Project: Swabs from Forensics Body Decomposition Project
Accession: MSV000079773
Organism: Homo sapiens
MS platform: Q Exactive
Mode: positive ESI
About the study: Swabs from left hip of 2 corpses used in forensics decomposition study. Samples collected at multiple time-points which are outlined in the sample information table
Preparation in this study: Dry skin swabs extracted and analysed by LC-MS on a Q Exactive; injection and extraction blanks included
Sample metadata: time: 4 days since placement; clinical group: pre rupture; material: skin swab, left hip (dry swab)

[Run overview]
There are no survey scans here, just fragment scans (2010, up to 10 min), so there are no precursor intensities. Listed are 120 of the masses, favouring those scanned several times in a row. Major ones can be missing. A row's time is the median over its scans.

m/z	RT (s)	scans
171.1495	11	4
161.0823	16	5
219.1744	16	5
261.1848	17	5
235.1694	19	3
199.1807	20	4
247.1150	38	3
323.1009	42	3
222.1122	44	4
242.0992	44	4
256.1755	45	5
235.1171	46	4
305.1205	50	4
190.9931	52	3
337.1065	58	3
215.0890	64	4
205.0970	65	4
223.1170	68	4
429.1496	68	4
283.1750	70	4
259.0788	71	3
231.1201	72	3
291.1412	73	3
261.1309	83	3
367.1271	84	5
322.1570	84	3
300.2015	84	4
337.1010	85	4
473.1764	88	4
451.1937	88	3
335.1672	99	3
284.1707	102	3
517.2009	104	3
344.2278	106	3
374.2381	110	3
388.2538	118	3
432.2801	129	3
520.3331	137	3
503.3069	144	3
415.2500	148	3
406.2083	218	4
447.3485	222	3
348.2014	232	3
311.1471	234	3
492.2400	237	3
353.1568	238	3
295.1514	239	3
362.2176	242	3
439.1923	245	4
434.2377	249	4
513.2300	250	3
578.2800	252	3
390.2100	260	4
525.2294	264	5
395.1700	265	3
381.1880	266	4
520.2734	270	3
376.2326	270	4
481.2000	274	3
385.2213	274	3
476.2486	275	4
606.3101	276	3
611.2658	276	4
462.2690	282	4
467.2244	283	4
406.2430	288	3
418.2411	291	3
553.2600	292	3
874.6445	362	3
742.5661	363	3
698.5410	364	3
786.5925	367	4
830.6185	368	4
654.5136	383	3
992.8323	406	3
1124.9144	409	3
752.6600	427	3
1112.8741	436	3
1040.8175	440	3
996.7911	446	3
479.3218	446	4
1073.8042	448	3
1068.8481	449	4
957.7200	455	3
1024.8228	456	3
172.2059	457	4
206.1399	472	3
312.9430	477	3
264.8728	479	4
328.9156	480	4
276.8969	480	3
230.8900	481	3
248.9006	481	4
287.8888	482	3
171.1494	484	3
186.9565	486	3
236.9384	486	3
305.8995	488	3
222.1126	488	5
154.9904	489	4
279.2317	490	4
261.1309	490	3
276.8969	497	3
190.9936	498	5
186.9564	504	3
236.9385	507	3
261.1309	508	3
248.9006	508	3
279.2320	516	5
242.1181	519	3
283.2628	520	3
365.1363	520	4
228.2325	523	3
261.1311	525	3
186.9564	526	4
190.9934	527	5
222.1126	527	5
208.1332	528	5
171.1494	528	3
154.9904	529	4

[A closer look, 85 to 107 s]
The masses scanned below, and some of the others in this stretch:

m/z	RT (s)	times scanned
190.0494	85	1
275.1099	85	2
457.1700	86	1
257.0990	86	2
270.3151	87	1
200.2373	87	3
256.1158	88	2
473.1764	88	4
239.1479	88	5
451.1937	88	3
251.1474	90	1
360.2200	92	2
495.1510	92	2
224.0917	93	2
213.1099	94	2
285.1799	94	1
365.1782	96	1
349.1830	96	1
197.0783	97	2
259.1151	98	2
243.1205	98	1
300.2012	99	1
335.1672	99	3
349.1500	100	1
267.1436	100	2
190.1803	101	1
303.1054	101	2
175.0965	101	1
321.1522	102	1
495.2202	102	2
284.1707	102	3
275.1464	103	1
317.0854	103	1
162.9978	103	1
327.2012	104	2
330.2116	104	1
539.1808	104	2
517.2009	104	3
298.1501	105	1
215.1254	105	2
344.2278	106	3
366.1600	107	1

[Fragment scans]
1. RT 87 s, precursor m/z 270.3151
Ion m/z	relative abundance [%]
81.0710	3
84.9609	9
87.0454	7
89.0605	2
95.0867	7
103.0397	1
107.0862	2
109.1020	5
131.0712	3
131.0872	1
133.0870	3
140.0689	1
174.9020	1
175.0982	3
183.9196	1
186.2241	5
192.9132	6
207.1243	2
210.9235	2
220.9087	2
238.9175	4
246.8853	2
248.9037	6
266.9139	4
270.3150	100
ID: Tentative composition C18H40N+. This scan alone may not settle the call.

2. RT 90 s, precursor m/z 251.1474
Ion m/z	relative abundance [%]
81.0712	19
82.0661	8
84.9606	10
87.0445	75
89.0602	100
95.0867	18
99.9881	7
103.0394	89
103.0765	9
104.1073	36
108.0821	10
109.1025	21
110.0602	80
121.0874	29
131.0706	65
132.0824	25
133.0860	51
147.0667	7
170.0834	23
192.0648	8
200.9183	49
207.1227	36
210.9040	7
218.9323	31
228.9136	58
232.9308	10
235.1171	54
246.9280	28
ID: Ion C11H23O6+, likely [M+H]+ of C11H22O6; structure open.
Assigned peaks:
- 235.1171 C10H19O6+ (loss of CH4)
- 207.1227 C9H19O5+ (loss of C2H4O)
- 131.0706 C6H11O3+ (loss of C5H12O3)
- 109.1025 C8H13+
- 103.0765 C5H11O2+ (loss of C6H12O4)
- 103.0394 C4H7O3+ (loss of C7H16O3)
- 95.0867 C7H11+
- 89.0602 C4H9O2+ (loss of C7H14O4)
- 87.0445 C4H7O2+ (loss of C7H16O4)

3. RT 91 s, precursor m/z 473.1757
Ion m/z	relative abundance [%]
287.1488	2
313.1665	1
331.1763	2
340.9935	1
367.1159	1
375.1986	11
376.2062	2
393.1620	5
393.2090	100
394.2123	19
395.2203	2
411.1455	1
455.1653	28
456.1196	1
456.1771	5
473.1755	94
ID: Ion C16H35NaO12P+, likely [M+Na]+ of C16H35O12P; structure open. Class: Organic phosphoric acids and derivatives.
Chance of each structure for C16H35O12P [M+Na]+:
- O=P(O)(O)OCCOCCOCCOCCOCCOCCOCCOCCO (in silico), p=19%
- not listed, p=81%
Assigned peaks:
- 473.1755 C16H35NaO12P+ (precursor)
- 455.1653 C16H33NaO11P+ (loss of H2O)
- 393.2090 C16H34NaO9+ (loss of HPO3)
- 375.1986 C16H32NaO8+ (loss of H3PO4)

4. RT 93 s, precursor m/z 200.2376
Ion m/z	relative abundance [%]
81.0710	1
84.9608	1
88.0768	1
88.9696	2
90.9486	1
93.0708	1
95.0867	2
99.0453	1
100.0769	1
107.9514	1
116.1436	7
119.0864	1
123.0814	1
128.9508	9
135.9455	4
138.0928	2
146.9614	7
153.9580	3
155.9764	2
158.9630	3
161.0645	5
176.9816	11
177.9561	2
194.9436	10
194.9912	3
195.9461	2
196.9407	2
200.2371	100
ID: Likely inorganic or metal-containing ion.

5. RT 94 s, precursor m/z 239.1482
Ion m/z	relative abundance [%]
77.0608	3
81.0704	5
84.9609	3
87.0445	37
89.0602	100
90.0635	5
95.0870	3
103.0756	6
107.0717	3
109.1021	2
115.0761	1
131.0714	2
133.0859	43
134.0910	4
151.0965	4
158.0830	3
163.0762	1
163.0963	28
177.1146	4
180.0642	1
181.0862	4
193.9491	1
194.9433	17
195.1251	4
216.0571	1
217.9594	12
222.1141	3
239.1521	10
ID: [M+H]+ of C10H22O6; a weak lead is pentaethylene glycol, OCCOCCOCCOCCOCCO or something close to it.
Chance of each structure for C10H22O6 [M+H]+:
- pentaethylene glycol, OCCOCCOCCOCCOCCO, p=49%
- 2-[2-[1-[2-(2-hydroxyethoxy)ethoxy]ethoxy]ethoxy]ethanol, CC(OCCOCCO)OCCOCCO, p=5%
- not listed, p=46%
Assigned peaks:
- 239.1521 C10H23O6+ (precursor)
- 163.0963 C7H15O4+ (loss of C3H8O2)
- 151.0965 C6H15O4+ (loss of C4H8O2)
- 103.0756 C5H11O2+ (loss of C5H12O4)
- 89.0602 C4H9O2+ (loss of C6H14O4)
- 87.0445 C4H7O2+
- 81.0704 C6H9+

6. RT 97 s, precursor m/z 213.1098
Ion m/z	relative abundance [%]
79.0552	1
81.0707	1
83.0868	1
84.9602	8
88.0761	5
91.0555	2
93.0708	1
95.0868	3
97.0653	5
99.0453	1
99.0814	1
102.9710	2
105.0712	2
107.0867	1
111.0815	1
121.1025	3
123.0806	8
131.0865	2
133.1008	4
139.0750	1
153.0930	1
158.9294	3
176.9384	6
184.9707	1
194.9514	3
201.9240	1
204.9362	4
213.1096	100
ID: Fragments with one fitting formula: 99.0814 C6H11O+, 88.0761 C4H10NO+.

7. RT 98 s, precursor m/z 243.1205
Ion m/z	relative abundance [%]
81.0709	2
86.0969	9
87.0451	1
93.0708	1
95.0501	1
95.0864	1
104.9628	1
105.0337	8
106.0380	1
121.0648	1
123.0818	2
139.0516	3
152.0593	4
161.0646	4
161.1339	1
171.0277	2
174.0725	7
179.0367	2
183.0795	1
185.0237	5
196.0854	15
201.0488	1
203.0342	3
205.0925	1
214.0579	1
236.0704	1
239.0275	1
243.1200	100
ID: Fragments with one fitting formula: 86.0969 C5H12N+, 81.0709 C6H9+. Often a marker: 86.0969 (leucine or isoleucine immonium); isomers are possible.

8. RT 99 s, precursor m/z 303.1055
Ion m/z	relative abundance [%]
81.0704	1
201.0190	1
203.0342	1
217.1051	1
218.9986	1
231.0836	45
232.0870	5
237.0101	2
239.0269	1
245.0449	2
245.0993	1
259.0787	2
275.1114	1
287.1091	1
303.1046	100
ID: Tentative formulas, best first: C11H20NaO8+ 0.16.

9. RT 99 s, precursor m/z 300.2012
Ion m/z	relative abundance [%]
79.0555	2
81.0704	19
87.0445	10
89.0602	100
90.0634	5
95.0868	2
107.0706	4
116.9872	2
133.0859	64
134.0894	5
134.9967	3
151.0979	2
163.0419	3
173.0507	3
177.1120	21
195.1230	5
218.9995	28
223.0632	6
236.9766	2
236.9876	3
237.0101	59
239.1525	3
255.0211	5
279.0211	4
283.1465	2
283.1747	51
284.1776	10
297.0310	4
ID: Likely Hexaethylene glycol, OCCOCCOCCOCCOCCOCCO (C12H26O7, [M+NH4]+). Class: Organooxygen compounds.
Chance of each structure for C12H26O7 [M+NH4]+:
- Hexaethylene glycol, OCCOCCOCCOCCOCCOCCO, p=89%
- not listed, p=11%
Assigned peaks:
- 283.1747 C12H27O7+ (loss of NH3)
- 195.1230 C8H19O5+ (piece *OCCOCCOCCOCCO)
- 89.0602 C4H9O2+ (piece *CCOCCO)
- 87.0445 C4H7O2+
- 81.0704 C6H9+

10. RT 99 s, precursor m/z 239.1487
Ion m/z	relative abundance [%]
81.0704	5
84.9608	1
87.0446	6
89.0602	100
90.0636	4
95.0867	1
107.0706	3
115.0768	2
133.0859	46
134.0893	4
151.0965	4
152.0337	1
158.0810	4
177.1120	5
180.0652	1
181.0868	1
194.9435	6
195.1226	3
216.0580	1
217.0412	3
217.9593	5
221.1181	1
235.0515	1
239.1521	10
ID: Tentatively pentaethylene glycol, OCCOCCOCCOCCOCCO (C10H22O6, [M+H]+). Class: Organooxygen compounds.
Chance of each structure for C10H22O6 [M+H]+:
- pentaethylene glycol, OCCOCCOCCOCCOCCO, p=55%
- not listed, p=45%
Assigned peaks:
- 239.1521 C10H23O6+ (precursor)
- 89.0602 C4H9O2+ (loss of C6H14O4)
- 87.0446 C4H7O2+
- 81.0704 C6H9+

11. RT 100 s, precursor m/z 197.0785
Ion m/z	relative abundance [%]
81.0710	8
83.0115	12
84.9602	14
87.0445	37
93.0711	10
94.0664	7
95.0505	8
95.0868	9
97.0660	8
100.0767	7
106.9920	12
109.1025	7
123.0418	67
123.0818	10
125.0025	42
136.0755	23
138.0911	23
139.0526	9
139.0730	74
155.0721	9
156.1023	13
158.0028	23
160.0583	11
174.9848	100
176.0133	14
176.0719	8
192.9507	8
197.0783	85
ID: Ion C8H14NaO4+, likely [M+Na]+ of C8H14O4; structure open.

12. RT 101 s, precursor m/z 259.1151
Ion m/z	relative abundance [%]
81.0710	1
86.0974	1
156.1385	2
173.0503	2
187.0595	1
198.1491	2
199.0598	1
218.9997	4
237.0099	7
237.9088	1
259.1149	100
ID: Fragments with one fitting formula: 81.0710 C6H9+.

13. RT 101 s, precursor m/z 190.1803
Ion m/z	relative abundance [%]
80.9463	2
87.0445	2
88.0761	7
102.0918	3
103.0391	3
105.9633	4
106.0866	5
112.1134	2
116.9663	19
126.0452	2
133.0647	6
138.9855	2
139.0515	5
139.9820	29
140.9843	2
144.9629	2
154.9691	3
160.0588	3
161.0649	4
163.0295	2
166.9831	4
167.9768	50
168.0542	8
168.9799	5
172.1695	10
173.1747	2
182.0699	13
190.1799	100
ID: Tentative composition C10H24NO2+.

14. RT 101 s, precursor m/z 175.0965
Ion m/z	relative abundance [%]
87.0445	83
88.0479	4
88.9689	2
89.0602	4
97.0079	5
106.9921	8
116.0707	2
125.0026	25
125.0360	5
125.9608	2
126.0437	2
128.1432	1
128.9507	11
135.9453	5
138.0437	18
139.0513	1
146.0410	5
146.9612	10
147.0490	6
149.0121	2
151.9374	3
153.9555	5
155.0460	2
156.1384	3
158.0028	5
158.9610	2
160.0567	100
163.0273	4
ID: Appears at about the same time as scan 11, and the two masses fit one molecule, C8H14O4, as [M+Na]+ there and [M+H]+ here. The ion is then C8H15O4+.

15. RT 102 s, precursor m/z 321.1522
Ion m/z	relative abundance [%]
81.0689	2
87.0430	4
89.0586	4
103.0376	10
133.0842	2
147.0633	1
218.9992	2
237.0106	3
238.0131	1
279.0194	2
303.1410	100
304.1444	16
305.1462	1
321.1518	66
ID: Precursor loses H2O to 303.1410. Tentative formulas, best first: C18H25O3S+ 0.20.

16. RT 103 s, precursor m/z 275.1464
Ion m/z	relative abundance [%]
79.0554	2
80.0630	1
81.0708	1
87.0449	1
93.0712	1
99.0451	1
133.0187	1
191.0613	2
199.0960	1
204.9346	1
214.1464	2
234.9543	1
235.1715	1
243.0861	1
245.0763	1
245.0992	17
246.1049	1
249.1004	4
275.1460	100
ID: Likely 2,5,8,11,14-Pentaoxahexadecan-16-ol, COCCOCCOCCOCCOCCO (C11H24O6, [M+Na]+). Another ion of the same compound would help confirm this.
Assigned peaks:
- 275.1460 C11H24NaO6+ (precursor)
- 245.0992 C9H18NaO6+ (loss of C2H6)
- 99.0451 C5H7O2+
- 87.0449 C4H7O2+
- 81.0708 C6H9+
- 79.0554 C6H7+

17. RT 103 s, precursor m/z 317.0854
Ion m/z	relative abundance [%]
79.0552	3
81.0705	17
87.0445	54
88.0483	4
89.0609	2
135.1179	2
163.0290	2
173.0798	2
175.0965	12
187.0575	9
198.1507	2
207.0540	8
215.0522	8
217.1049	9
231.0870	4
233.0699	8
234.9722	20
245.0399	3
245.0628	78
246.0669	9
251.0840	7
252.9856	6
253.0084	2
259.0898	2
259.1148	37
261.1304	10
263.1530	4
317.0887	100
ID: Fragments with one fitting formula: 87.0445 C4H7O2+, 81.0705 C6H9+.

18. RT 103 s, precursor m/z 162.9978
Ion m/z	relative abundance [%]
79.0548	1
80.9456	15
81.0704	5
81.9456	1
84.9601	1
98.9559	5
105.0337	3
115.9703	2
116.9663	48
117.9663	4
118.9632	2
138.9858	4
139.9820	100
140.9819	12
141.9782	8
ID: Likely inorganic or metal-containing ion.

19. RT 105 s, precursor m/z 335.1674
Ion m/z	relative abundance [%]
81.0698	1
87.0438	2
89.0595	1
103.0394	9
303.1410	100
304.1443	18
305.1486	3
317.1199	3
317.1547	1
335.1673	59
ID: Precursor loses CH4O to 303.1410. Tentative formulas, best first: C19H27O3S+ 0.73. Top candidate: [M+H]+ of C19H26O3S. Under C19H27O3S+: fragment formulas: 303.1410 C18H23O2S+, 103.0394 C4H7O3+.

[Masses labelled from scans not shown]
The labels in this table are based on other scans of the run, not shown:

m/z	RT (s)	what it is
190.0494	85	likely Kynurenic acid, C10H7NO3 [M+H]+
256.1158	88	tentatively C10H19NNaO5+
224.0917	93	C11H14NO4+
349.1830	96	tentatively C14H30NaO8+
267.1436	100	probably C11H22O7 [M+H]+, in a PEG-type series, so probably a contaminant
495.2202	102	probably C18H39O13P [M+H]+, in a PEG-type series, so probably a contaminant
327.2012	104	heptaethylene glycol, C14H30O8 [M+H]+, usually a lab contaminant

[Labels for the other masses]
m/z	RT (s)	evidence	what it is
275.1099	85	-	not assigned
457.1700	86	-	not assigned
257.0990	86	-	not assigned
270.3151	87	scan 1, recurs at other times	tentatively C18H40N+ (perhaps background, or a peak's tail)
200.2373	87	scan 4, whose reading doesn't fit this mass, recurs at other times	not assigned (perhaps background, or a peak's tail)
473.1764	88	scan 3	probably C16H35O12P [M+Na]+
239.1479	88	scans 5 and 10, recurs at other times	tentatively pentaethylene glycol or an isomer, C10H22O6 [M+H]+, usually a lab contaminant (perhaps background, or a peak's tail)
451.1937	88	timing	probably [M+H]+ of the molecule that gives 473.1764 (C16H35O12P)
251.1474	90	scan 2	probably C11H22O6 [M+H]+
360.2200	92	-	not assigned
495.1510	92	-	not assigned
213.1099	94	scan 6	not assigned
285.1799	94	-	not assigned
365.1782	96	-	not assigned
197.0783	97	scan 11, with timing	probably [M+Na]+ of the molecule that gives 175.0965 (C8H14O4)
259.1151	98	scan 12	not assigned
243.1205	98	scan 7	not assigned
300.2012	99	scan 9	likely Hexaethylene glycol, C12H26O7 [M+NH4]+, usually a lab contaminant
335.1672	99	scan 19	not assigned
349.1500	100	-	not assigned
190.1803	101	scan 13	tentatively C10H24NO2+
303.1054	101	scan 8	not assigned
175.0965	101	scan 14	probably C8H14O4 [M+H]+ (the spectrum may be mixed)
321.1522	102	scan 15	not assigned
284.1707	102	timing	probably [M+NH4]+ of the molecule that gives 267.1436 (C11H22O7), in a PEG-type series, so probably a contaminant
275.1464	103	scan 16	likely 2,5,8,11,14-Pentaoxahexadecan-16-ol, C11H24O6 [M+Na]+, usually a lab contaminant
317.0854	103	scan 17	not assigned
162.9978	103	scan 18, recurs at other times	probably an inorganic or metal-containing ion (perhaps background, or a peak's tail)
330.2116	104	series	probably a PEG-type polymer or detergent, in a series 44.026 Da apart in neutral mass
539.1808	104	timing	probably [M+2Na-H]+ of the molecule that gives 495.2202 (C18H39O13P), in a PEG-type series, so probably a contaminant
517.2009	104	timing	probably [M+Na]+ of the molecule that gives 495.2202 (C18H39O13P), in a PEG-type series, so probably a contaminant
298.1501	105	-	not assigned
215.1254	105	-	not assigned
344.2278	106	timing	probably [M+NH4]+ of the molecule that gives 327.2012 (heptaethylene glycol), usually a lab contaminant
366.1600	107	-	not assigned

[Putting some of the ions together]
- At 88 s, 2 masses probably come from one molecule, C16H35O12P: 473.1764 [M+Na]+ and 451.1937 [M+H]+.
- At 100 s, 2 masses probably come from one molecule, C11H22O7, in a PEG-type series, so probably a contaminant: 267.1436 [M+H]+ and 284.1707 [M+NH4]+.
- At 101 s, 2 masses probably come from one molecule, C8H14O4: 175.0965 [M+H]+ and 197.0783 [M+Na]+.
- At 102 s, 3 masses probably come from one molecule, C18H39O13P, in a PEG-type series, so probably a contaminant: 495.2202 [M+H]+, 517.2009 [M+Na]+ and 539.1808 [M+2Na-H]+.
- At 104 s, 2 masses probably come from one molecule, heptaethylene glycol (C14H30O8), usually a lab contaminant: 327.2012 [M+H]+ and 344.2278 [M+NH4]+.